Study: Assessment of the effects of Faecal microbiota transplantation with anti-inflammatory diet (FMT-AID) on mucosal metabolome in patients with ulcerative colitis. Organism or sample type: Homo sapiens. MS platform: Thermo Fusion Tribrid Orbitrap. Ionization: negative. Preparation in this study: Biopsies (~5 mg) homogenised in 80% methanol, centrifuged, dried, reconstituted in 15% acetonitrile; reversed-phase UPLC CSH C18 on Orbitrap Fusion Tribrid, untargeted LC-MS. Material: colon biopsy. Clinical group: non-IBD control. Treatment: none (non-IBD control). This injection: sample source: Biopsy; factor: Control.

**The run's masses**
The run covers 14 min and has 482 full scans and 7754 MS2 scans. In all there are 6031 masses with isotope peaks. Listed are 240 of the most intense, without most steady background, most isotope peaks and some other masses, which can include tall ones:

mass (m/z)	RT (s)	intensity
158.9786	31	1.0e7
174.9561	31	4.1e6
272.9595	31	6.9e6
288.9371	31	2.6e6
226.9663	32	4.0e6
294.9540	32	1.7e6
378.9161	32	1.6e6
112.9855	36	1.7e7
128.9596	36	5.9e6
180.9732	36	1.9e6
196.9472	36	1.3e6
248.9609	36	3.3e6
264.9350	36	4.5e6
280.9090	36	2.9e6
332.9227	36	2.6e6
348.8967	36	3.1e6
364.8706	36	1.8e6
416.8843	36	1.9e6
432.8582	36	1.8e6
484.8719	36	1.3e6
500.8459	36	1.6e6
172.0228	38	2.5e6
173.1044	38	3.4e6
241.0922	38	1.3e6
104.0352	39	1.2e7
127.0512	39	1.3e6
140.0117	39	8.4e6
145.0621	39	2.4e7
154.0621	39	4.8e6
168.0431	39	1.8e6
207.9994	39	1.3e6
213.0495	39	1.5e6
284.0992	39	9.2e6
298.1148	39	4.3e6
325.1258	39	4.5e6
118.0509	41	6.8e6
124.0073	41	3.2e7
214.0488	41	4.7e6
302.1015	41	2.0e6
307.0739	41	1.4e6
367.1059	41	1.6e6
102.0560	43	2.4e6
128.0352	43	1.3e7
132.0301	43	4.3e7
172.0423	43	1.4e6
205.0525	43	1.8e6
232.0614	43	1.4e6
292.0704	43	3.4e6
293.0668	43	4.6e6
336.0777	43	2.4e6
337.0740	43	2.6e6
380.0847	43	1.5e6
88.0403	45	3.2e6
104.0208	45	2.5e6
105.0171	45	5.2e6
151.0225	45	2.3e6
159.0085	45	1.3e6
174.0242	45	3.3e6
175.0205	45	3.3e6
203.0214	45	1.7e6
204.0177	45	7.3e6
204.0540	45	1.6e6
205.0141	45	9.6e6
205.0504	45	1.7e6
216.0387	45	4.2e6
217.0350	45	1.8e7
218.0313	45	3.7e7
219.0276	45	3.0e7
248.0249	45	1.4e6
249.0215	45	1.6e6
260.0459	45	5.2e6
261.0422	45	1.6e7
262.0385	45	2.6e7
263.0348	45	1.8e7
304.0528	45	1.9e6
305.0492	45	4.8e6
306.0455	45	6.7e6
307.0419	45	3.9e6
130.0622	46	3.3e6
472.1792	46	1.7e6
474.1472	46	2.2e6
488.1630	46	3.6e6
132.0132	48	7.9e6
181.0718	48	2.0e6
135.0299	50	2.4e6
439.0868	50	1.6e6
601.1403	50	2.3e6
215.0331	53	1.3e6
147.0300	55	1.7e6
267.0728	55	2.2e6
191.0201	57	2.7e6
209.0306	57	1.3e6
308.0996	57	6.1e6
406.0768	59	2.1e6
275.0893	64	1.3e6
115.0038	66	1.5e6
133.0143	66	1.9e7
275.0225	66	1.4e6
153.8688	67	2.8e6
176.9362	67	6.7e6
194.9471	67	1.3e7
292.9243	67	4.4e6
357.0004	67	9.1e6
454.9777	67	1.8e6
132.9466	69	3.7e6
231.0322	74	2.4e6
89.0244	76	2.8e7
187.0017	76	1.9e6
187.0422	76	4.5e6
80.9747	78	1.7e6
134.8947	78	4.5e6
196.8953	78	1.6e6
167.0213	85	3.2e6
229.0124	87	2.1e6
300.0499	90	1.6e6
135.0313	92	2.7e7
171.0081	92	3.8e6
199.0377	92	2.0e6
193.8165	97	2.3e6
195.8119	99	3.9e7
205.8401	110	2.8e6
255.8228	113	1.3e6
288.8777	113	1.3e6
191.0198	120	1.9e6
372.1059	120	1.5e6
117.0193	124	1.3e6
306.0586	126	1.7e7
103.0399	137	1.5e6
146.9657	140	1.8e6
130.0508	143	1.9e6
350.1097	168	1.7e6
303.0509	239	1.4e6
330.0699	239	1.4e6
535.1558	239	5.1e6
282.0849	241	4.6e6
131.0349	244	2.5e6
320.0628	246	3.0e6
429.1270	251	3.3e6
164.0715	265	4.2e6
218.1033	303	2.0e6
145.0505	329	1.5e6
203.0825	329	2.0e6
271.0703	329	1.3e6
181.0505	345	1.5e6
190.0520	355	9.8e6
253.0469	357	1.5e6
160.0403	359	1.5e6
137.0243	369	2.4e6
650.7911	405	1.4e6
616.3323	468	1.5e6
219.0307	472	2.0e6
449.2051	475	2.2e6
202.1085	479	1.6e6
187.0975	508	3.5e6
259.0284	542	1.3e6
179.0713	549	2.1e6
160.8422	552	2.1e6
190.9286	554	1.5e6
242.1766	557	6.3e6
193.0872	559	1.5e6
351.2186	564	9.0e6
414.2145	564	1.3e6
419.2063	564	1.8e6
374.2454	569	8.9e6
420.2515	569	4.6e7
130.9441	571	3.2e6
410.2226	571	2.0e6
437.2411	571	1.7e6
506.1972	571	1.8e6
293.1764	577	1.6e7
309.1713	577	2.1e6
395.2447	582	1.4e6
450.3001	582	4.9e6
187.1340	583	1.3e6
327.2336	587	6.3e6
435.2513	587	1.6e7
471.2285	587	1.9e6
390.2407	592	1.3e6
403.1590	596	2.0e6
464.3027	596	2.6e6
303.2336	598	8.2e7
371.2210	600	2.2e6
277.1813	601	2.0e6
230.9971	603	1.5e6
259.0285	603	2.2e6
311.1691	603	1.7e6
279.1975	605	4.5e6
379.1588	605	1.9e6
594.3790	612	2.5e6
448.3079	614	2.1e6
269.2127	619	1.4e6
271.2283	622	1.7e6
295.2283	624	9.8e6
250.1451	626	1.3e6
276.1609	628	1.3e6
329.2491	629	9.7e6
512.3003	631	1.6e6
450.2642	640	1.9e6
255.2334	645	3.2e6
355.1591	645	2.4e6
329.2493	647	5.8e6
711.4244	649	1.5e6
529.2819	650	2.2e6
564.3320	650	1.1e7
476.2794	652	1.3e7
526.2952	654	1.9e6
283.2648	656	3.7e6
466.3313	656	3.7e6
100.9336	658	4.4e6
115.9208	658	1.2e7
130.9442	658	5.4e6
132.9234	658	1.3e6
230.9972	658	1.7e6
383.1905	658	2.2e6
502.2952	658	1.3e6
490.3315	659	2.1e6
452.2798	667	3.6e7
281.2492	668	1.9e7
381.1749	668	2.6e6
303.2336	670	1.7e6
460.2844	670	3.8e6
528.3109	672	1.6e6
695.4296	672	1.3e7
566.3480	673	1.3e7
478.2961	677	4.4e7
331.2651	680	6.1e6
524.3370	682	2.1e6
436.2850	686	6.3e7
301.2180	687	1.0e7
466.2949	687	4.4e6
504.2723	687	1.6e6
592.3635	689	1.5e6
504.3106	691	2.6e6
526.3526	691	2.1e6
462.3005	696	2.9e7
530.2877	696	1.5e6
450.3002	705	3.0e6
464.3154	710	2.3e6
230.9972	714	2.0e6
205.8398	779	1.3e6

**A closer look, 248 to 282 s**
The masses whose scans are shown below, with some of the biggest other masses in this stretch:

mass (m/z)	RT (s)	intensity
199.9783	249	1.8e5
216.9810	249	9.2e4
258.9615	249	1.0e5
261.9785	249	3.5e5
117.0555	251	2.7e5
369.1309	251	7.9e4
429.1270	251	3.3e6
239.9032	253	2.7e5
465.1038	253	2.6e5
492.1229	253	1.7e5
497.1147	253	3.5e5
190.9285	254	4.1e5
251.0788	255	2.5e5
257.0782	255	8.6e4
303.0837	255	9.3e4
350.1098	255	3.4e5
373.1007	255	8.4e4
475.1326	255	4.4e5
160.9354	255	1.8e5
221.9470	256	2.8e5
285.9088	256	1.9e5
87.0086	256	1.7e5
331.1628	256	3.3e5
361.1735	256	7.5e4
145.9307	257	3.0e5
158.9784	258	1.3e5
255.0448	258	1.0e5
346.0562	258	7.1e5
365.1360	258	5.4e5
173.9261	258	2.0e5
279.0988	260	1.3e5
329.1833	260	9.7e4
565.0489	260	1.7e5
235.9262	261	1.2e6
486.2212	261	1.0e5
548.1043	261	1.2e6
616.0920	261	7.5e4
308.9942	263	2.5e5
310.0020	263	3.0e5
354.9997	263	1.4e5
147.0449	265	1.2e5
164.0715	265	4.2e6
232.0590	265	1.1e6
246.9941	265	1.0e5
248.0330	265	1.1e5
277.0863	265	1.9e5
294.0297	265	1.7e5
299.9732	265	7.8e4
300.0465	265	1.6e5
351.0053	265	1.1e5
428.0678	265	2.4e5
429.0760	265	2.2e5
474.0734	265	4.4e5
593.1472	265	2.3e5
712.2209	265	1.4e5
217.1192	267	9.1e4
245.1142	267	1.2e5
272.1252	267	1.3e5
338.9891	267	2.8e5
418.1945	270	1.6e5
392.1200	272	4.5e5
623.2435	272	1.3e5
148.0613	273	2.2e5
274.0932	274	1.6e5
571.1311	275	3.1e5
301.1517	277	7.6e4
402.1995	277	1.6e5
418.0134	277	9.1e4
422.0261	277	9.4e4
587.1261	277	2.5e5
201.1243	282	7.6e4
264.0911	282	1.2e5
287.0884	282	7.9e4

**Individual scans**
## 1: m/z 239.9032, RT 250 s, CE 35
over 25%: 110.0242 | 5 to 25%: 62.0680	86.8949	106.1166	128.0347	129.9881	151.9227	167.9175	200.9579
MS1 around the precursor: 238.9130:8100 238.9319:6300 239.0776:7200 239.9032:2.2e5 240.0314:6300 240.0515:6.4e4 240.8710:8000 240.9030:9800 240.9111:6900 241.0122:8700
Unknown.

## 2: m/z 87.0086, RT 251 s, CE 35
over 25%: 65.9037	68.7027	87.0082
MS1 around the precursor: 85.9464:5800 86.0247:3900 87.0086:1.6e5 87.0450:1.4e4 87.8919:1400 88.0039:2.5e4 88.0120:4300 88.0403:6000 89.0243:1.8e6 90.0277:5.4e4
Tentative composition C3H3O3-. Possibly formed in the source.

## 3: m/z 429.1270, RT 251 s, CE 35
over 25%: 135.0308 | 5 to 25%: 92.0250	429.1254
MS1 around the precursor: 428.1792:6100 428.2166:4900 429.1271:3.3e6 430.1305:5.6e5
[M-H]- of C16H22N4O10; a weak lead is O=c1[nH]cnc2c1ncn2C1OC(CO)C(OC2OC(CO)C(O)C(O)C2O)C1O or something close to it. Estimated probability 0.50. Likely class: Purine nucleosides.
Peaks: 429.1254 C16H21N4O10- precursor; 135.0308 C5H3N4O-; 92.0250 C4H2N3-
Candidates for C16H22N4O10 [M-H]-, with the chance of each: O=c1[nH]cnc2c1ncn2C1OC(CO)C(OC2OC(CO)C(O)C(O)C2O)C1O: 14%; something else: 86%

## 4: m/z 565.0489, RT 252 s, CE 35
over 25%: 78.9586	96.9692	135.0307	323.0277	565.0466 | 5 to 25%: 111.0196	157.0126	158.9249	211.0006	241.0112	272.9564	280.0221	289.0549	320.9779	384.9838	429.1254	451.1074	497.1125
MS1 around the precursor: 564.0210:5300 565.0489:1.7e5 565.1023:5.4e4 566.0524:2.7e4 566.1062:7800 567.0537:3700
[M-H]- of C15H24N2O17P2; a weak lead is Uridine diphosphate glucose, O=c1nc(O)ccn1C1OC(COP(=O)(O)OP(=O)(O)OC2OC(CO)C(O)C(O)C2O)C(O)C1O or something close to it. Estimated probability 0.57. Likely class: Pyrimidine nucleotides.
Peaks: 565.0466 C15H23N2O17P2- precursor; 384.9838 C9H11N2O11P2-; 280.0221 C8H11NO8P-; 241.0112 C6H10O8P-; 211.0006 C5H8O7P-; 157.0126 C6H5O5-; 111.0196 C4H3N2O2-; 96.9692 H2O4P-; 78.9586 O3P-

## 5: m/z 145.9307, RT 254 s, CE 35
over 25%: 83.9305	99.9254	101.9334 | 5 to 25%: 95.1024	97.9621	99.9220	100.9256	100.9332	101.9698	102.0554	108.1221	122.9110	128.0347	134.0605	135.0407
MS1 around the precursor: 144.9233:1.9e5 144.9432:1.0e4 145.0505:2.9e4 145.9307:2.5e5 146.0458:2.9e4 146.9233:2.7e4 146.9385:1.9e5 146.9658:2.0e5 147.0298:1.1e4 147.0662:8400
Reads as inorganic or metal-containing ion. Estimated probability 0.80.

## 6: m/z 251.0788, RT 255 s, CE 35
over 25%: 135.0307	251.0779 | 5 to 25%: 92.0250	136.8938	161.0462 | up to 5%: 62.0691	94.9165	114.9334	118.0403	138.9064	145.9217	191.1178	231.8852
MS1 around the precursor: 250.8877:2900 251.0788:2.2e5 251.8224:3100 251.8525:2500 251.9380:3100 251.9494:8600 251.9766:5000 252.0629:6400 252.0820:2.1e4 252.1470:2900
[M-H]- of C10H12N4O4, probably Deoxyinosine, O=c1[nH]cnc2c1ncn2C1CC(O)C(CO)O1. Estimated probability 0.76. Likely class: Purine nucleosides.
Peaks: 251.0779 C10H11N4O4- precursor; 161.0462 C7H5N4O- loss of C3H6O3; 135.0307 C5H3N4O- from *n1cnc2c(=O)[nH]cnc21; 92.0250 C4H2N3-
Candidates for C10H12N4O4 [M-H]-, with the chance of each: Deoxyinosine, O=c1[nH]cnc2c1ncn2C1CC(O)C(CO)O1: 76%; something else: 24%

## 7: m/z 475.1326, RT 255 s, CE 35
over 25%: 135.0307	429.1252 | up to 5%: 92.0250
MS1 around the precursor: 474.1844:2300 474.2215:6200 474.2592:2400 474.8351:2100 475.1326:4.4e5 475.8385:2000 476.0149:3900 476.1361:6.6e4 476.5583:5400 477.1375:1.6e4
Composition C17H23N4O12-; not identified further. Estimated probability 0.99. Likely class: Purine nucleosides.
Peaks: 429.1252 C16H21N4O10- loss of CH2O2; 135.0307 C5H3N4O-

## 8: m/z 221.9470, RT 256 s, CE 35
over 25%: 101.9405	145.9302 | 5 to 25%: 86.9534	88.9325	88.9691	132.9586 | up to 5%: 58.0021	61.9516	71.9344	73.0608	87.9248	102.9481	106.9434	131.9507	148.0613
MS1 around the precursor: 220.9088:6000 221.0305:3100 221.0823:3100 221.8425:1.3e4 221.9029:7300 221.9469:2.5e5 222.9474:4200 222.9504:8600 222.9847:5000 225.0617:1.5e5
Reads as inorganic or metal-containing ion. Estimated probability 0.80.

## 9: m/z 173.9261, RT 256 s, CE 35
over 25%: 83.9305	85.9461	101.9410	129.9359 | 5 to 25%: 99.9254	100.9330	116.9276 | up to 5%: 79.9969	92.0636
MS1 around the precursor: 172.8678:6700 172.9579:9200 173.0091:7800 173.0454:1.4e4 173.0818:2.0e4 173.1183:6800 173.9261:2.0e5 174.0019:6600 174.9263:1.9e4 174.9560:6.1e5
Reads as inorganic or metal-containing ion. Estimated probability 0.80.

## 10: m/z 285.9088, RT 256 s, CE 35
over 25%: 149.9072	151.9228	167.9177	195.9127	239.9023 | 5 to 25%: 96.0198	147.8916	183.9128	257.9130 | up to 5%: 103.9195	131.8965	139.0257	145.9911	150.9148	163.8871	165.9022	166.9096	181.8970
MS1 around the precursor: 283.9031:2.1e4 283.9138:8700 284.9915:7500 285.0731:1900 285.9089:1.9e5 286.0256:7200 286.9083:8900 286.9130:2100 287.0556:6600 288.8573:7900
Reads as inorganic or metal-containing ion. Estimated probability 0.80.

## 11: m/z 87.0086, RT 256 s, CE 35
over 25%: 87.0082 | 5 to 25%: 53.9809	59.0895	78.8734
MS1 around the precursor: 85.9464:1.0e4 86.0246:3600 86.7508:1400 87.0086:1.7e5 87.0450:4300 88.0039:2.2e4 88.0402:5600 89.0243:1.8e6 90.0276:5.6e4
Tentative composition C3H3O3-. Possibly formed in the source.

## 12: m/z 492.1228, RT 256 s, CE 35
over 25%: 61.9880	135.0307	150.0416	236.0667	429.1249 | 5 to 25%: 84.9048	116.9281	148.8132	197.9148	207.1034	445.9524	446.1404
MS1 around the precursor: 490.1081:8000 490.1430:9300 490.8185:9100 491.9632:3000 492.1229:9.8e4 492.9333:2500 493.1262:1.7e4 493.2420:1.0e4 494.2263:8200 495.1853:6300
Comes out with scan 3, and together they fit one molecule, C16H22N4O10, as [M-H]- there and [M+NO3]- here. From this scan alone: Unassigned.

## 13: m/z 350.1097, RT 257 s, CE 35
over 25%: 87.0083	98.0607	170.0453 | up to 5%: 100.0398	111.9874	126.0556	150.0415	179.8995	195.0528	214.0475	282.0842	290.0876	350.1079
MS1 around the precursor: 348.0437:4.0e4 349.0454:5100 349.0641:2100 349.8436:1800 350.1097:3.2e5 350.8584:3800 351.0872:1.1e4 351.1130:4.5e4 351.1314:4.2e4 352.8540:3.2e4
C13H20NO10-; most likely C13H21NO10 as [M-H]-. No structure assigned. Estimated probability 0.96. Likely class: Organooxygen compounds.
Peaks: 350.1079 C13H20NO10- precursor; 170.0453 C7H8NO4-; 100.0398 C4H6NO2-; 98.0607 C5H8NO-; 87.0083 C3H3O3-
Candidates for C13H21NO10 [M-H]-, with the chance of each: N-Acetyl-9-O-acetylneuraminic acid, CC(=O)NC1C(O)CC(O)(C(=O)O)OC1C(O)C(O)COC(C)=O: 47%; 7-O-Acetyl-N-acetylneuraminic acid, CC(=O)NC1C(O)CC(O)(C(=O)O)OC1C(OC(C)=O)C(O)CO: 10%; CC(=O)NC(C(O)CC(=O)C(=O)O)C(O)C(O)C(O)COC(C)=O: 5%; CC(=O)NC1C(O)CC(O)(C(=O)O)OC1C(O)C(CO)OC(C)=O: 4%; CC(=O)NC1C(OC(C)=O)CC(O)(C(=O)O)OC1C(O)C(O)CO: 3%; something else: 31%

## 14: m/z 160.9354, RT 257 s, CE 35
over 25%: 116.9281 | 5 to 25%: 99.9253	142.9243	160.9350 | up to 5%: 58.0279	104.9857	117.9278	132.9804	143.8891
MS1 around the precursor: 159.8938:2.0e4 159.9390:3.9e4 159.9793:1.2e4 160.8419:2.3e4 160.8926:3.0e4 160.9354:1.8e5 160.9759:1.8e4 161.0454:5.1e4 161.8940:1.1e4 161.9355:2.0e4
Reads as inorganic or metal-containing ion. Estimated probability 0.80.

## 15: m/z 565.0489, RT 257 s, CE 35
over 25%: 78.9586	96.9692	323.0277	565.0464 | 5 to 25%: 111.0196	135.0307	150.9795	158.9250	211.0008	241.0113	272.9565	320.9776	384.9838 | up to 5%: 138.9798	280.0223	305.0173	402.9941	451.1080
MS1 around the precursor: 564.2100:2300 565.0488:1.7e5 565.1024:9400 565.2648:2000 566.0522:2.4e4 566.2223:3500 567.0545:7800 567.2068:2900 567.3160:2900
[M-H]- of Uridine diphosphate glucose (C15H24N2O17P2); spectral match. O=c1nc(O)ccn1C1OC(COP(=O)(O)OP(=O)(O)OC2OC(CO)C(O)C(O)C2O)C(O)C1O Isomers are not excluded. Class: Nucleosides, nucleotides, and analogues > Pyrimidine nucleotides.
Peaks: 565.0464 C15H23N2O17P2- precursor; 402.9941 C9H13N2O12P2-; 384.9838 C9H11N2O11P2-; 280.0223 C8H11NO8P-; 241.0113 C6H10O8P-; 211.0008 C5H8O7P-; 150.9795 C3H4O5P-; 138.9798 C2H4O5P-; 111.0196 C4H3N2O2-; 96.9692 H2O4P-; 78.9586 O3P-

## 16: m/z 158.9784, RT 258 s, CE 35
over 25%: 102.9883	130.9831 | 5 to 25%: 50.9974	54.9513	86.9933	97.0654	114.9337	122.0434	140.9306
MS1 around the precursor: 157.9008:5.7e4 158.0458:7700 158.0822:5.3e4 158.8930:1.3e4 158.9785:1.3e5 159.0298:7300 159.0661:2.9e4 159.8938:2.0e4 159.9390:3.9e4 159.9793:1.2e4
Reads as magnesium adduct ion (MgC3H3O6-). Estimated probability 0.86.

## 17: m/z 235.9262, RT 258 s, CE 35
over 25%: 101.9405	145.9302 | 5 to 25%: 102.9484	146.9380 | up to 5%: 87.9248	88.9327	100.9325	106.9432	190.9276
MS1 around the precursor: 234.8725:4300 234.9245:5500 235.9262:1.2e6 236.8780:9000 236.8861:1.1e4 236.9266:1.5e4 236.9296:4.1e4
Reads as inorganic or metal-containing ion. Estimated probability 0.80.

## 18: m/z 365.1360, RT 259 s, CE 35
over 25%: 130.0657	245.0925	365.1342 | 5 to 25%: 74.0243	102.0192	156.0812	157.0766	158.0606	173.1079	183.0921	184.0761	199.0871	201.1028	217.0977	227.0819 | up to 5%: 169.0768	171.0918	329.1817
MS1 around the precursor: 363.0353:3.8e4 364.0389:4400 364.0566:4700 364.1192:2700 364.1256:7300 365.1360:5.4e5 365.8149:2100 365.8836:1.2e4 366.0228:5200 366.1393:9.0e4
[M-H]- of C17H22N2O7; a weak lead is Tryptophan 2-C-mannoside, NC(Cc1c(C2OC(CO)C(O)C(O)C2O)[nH]c2ccccc12)C(=O)O or something close to it. Estimated probability 0.67.
Peaks: 365.1342 C17H21N2O7- precursor; 245.0925 C13H13N2O3-; 227.0819 C13H11N2O2-; 217.0977 C12H13N2O2-; 201.1028 C12H13N2O-; 199.0871 C12H11N2O-; 184.0761 C12H10NO-; 183.0921 C12H11N2-; 173.1079 C11H13N2-; 171.0918 C11H11N2-; 169.0768 C11H9N2-; 158.0606 C10H8NO-; 157.0766 C10H9N2-; 156.0812 C11H10N-; 130.0657 C9H8N-; 102.0192 C3H4NO3-; 74.0243 C2H4NO2-
Candidates for C17H22N2O7 [M-H]-, with the chance of each: Tryptophan 2-C-mannoside, NC(Cc1c(C2OC(CO)C(O)C(O)C2O)[nH]c2ccccc12)C(=O)O: 38%; O=C(O)C1Cc2c([nH]c3ccccc23)C(C(O)C(O)C(O)C(O)CO)N1: 13%; something else: 49%

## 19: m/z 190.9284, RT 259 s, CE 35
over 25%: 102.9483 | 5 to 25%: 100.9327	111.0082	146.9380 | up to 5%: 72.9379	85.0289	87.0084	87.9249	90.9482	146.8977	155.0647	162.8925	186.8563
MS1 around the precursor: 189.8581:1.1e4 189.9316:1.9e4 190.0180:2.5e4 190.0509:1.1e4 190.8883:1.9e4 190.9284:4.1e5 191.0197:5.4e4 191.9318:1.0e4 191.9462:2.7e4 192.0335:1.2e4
Reads as inorganic or metal-containing ion. Estimated probability 0.80.

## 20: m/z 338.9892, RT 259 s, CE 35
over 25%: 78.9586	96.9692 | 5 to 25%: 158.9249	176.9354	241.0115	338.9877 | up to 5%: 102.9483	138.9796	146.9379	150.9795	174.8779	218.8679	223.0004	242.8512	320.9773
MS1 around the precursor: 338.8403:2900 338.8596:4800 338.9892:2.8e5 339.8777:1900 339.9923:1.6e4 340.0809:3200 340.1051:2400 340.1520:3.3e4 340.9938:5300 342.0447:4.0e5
C6H13O12P2-; most likely C6H14O12P2 as [M-H]-. No structure assigned. Estimated probability 0.99. Likely class: Organooxygen compounds.
Peaks: 338.9877 C6H13O12P2- precursor; 241.0115 C6H10O8P- loss of H3PO4; 138.9796 C2H4O5P-; 96.9692 H2O4P-; 78.9586 O3P-

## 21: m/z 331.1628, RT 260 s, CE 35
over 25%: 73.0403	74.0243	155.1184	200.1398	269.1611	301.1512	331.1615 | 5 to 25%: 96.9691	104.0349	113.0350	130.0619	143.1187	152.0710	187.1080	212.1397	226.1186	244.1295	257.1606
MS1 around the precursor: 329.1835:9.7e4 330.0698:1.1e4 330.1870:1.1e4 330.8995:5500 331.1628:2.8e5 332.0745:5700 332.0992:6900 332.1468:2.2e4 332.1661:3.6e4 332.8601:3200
C13H23N4O6-; most likely C13H24N4O6 as [M-H]-. No structure assigned. Estimated probability 1.00. Likely class: Polypeptides.
Peaks: 331.1615 C13H23N4O6- precursor; 301.1512 C12H21N4O5- loss of CH2O; 269.1611 C12H21N4O3- loss of CH2O3; 257.1606 C11H21N4O3- loss of C2H2O3; 244.1295 C10H18N3O4- loss of C3H5NO2; 226.1186 C10H16N3O3-; 212.1397 C10H18N3O2-; 200.1398 C9H18N3O2-; 187.1080 C8H15N2O3-; 155.1184 C8H15N2O-; 152.0710 C8H10NO2-; 143.1187 C7H15N2O-; 130.0619 C4H8N3O2-; 113.0350 C4H5N2O2-; 104.0349 C3H6NO3-; 74.0243 C2H4NO2-; 73.0403 C2H5N2O-

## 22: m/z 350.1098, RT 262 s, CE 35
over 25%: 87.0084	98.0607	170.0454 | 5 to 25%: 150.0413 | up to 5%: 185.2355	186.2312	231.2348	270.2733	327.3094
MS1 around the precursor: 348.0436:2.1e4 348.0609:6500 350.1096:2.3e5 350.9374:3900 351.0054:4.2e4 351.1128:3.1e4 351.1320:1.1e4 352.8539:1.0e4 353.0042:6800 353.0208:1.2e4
C13H20NO10-; most likely C13H21NO10 as [M-H]-. No structure assigned. Estimated probability 0.95. Likely class: Organooxygen compounds.
Peaks: 170.0454 C7H8NO4-; 98.0607 C5H8NO-; 87.0084 C3H3O3-
Candidates for C13H21NO10 [M-H]-, with the chance of each: N-Acetyl-9-O-acetylneuraminic acid, CC(=O)NC1C(O)CC(O)(C(=O)O)OC1C(O)C(O)COC(C)=O: 47%; 7-O-Acetyl-N-acetylneuraminic acid, CC(=O)NC1C(O)CC(O)(C(=O)O)OC1C(OC(C)=O)C(O)CO: 10%; CC(=O)NC(C(O)CC(=O)C(=O)O)C(O)C(O)C(O)COC(C)=O: 5%; CC(=O)NC1C(O)CC(O)(C(=O)O)OC1C(O)C(CO)OC(C)=O: 4%; CC(=O)NC1C(OC(C)=O)CC(O)(C(=O)O)OC1C(O)C(O)CO: 3%; something else: 31%

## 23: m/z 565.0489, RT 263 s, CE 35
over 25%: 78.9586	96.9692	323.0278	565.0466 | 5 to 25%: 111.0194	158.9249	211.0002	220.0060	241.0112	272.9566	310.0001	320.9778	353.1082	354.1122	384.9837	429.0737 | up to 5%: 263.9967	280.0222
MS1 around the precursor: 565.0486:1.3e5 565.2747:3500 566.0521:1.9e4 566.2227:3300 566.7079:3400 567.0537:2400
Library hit: Uridine diphosphate glucose; C15H24N2O17P2; [M-H]-; OCC1OC(OP(=O)(O)OP(=O)(O)OCC2OC(n3ccc(O)nc3=O)C(O)C2O)C(O)C(O)C1O. No standard was run, so an isomer is possible. (Nucleosides, nucleotides, and analogues > Pyrimidine nucleotides).
Peaks: 565.0466 C15H23N2O17P2- precursor; 384.9837 C9H11N2O11P2-; 280.0222 C8H11NO8P-; 241.0112 C6H10O8P-; 211.0002 C5H8O7P-; 111.0194 C4H3N2O2-; 96.9692 H2O4P-; 78.9586 O3P-

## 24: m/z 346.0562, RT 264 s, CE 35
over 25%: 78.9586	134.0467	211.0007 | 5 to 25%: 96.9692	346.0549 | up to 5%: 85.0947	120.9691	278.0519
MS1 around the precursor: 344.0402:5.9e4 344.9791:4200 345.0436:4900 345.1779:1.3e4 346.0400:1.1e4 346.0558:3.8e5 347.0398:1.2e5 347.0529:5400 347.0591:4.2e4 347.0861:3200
Composition C10H13N5O7P-; not identified further. Estimated probability 1.00. Likely class: Purine nucleotides.
Peaks: 346.0549 C10H13N5O7P- precursor; 134.0467 C5H4N5-; 96.9692 H2O4P-; 78.9586 O3P-

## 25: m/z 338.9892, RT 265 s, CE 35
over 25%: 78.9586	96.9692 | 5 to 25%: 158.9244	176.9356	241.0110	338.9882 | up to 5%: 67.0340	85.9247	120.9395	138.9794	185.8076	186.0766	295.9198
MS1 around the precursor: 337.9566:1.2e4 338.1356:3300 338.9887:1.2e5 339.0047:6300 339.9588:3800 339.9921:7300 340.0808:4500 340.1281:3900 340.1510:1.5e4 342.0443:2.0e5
C6H13O12P2-; most likely C6H14O12P2 as [M-H]-. No structure assigned. Estimated probability 0.99. Likely class: Organooxygen compounds.
Peaks: 338.9882 C6H13O12P2- precursor; 241.0110 C6H10O8P- loss of H3PO4; 96.9692 H2O4P-; 78.9586 O3P-

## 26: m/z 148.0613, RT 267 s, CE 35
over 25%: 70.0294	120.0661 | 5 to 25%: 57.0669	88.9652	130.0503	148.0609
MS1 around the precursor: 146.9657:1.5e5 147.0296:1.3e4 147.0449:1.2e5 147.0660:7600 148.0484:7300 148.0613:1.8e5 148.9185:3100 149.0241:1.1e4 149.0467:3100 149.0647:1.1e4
Tentative composition C5H10NO4-. Estimated probability 0.78.
Peaks: 148.0609 C5H10NO4- precursor; 130.0503 C5H8NO3- loss of H2O; 120.0661 C4H10NO3- loss of CO; 70.0294 C3H4NO- loss of C2H6O3
Candidates for C5H11NO4 [M-H]-, with the chance of each: N-[1,3-dihydroxy-2-(hydroxymethyl)propan-2-yl]formamide, O=CNC(CO)(CO)CO: 36%; N-(2,3,4-trihydroxybutyl)formamide, O=CNCC(O)C(O)CO: 10%; N-(1,3,4-trihydroxybutan-2-yl)formamide, O=CNC(CO)C(O)CO: 4%; something else: 50%

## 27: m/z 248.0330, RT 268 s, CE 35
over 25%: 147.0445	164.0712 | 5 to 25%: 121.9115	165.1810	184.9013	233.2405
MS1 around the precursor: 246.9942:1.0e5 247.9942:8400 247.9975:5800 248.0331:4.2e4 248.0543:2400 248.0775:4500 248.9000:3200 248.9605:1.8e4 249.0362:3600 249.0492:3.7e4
Candidate ion formulas, none certain: C9H11ClNO5- 0.18.

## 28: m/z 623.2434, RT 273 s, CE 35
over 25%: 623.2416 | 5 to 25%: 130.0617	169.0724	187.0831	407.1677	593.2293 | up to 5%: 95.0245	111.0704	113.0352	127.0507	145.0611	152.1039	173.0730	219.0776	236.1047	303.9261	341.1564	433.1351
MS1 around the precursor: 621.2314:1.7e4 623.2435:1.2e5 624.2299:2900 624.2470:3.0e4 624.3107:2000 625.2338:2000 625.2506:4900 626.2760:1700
Precursor loses CH2O to 593.2293.

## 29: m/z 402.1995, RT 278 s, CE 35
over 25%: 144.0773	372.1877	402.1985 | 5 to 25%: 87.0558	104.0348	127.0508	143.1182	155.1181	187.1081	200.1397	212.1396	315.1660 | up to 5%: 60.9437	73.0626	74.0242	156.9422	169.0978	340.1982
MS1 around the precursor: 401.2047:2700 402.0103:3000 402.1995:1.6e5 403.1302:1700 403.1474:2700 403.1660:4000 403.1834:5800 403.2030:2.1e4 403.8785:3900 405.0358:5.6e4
Unassigned.

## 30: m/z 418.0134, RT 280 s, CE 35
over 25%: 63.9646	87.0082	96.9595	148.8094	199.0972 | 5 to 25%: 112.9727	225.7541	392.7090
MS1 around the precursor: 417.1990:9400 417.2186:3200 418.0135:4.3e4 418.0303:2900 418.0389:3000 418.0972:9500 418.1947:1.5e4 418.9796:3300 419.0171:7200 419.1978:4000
Reads as inorganic or metal-containing ion. Estimated probability 0.65.

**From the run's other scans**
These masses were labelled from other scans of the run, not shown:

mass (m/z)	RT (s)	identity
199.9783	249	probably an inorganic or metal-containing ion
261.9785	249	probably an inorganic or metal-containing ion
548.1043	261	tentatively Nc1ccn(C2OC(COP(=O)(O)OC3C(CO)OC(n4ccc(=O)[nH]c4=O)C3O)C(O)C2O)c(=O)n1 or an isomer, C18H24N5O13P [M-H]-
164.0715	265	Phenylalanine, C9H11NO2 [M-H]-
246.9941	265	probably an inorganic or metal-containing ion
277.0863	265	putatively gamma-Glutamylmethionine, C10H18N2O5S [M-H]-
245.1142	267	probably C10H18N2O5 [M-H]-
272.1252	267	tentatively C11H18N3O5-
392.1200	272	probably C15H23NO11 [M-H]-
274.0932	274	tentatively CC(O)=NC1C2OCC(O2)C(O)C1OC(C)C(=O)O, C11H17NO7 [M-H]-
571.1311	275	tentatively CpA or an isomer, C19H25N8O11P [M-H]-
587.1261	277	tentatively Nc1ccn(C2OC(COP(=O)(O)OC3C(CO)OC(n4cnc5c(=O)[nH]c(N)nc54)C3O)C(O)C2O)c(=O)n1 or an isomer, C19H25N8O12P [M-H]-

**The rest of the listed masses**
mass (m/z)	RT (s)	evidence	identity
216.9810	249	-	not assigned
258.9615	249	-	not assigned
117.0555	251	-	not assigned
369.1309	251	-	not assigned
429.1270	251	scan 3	tentatively O=c1[nH]cnc2c1ncn2C1OC(CO)C(OC2OC(CO)C(O)C(O)C2O)C1O or an isomer, C16H22N4O10 [M-H]-
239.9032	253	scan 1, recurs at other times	not assigned (perhaps background, or a peak's tail)
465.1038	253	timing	probably [M+Cl]- of the molecule that gives 429.1270 (C16H22N4O10)
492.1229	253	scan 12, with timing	probably [M+NO3]- of the molecule that gives 429.1270 (C16H22N4O10)
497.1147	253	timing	probably [M-H+HCOONa]- of the molecule that gives 429.1270 (C16H22N4O10)
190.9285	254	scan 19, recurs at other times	probably an inorganic or metal-containing ion (perhaps background, or a peak's tail)
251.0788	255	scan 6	likely Deoxyinosine, C10H12N4O4 [M-H]-
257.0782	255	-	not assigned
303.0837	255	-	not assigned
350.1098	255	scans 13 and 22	probably C13H21NO10 [M-H]-
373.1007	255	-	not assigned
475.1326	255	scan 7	C17H23N4O12-
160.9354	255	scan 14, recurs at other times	probably an inorganic or metal-containing ion (perhaps background, or a peak's tail)
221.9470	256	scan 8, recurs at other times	probably an inorganic or metal-containing ion (perhaps background, or a peak's tail)
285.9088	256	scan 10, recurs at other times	probably an inorganic or metal-containing ion (perhaps background, or a peak's tail)
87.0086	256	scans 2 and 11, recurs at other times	tentatively C3H3O3- (perhaps background, or a peak's tail)
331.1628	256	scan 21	probably C13H24N4O6 [M-H]-
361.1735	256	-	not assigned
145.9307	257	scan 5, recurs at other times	probably an inorganic or metal-containing ion (perhaps background, or a peak's tail)
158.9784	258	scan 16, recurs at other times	probably a magnesium adduct ion (perhaps background, or a peak's tail)
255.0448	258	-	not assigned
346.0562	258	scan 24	C10H13N5O7P-
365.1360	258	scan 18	tentatively Tryptophan 2-C-mannoside or an isomer, C17H22N2O7 [M-H]-
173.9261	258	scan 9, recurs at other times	probably an inorganic or metal-containing ion (perhaps background, or a peak's tail)
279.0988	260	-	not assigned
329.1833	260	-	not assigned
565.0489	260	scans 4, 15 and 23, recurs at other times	putatively Uridine diphosphate glucose or an isomer, C15H24N2O17P2 [M-H]- (perhaps background, or a peak's tail)
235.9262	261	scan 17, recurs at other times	probably an inorganic or metal-containing ion (perhaps background, or a peak's tail)
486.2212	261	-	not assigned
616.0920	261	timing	probably [M-H+HCOONa]- of the molecule that gives 548.1043 (C18H24N5O13P)
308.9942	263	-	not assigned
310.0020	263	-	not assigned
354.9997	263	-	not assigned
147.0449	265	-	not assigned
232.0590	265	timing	probably [M-H+HCOONa]- of the molecule that gives 164.0715 (Phenylalanine)
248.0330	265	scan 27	not assigned
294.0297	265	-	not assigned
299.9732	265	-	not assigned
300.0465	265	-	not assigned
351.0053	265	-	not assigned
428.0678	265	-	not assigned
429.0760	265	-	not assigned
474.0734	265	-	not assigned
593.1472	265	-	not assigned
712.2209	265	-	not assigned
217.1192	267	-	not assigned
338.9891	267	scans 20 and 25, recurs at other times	probably C6H14O12P2 [M-H]- (perhaps background, or a peak's tail)
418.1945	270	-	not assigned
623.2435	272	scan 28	not assigned
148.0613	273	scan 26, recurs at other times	tentatively C5H10NO4- (perhaps background, or a peak's tail)
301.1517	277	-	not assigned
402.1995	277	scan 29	not assigned
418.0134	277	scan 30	probably an inorganic or metal-containing ion
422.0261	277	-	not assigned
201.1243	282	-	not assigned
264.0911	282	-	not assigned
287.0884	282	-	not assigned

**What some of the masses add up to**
- At 251 s, 4 masses probably come from one molecule, tentatively O=c1[nH]cnc2c1ncn2C1OC(CO)C(OC2OC(CO)C(O)C(O)C2O)C1O or an isomer (C16H22N4O10): 429.1270 [M-H]-, 465.1038 [M+Cl]-, 492.1229 [M+NO3]- and 497.1147 [M-H+HCOONa]-.
- At 261 s, 2 masses probably come from one molecule, tentatively Nc1ccn(C2OC(COP(=O)(O)OC3C(CO)OC(n4ccc(=O)[nH]c4=O)C3O)C(O)C2O)c(=O)n1 or an isomer (C18H24N5O13P): 548.1043 [M-H]- and 616.0920 [M-H+HCOONa]-.
- At 265 s, 2 masses probably come from one molecule, Phenylalanine (C9H11NO2): 164.0715 [M-H]- and 232.0590 [M-H+HCOONa]-.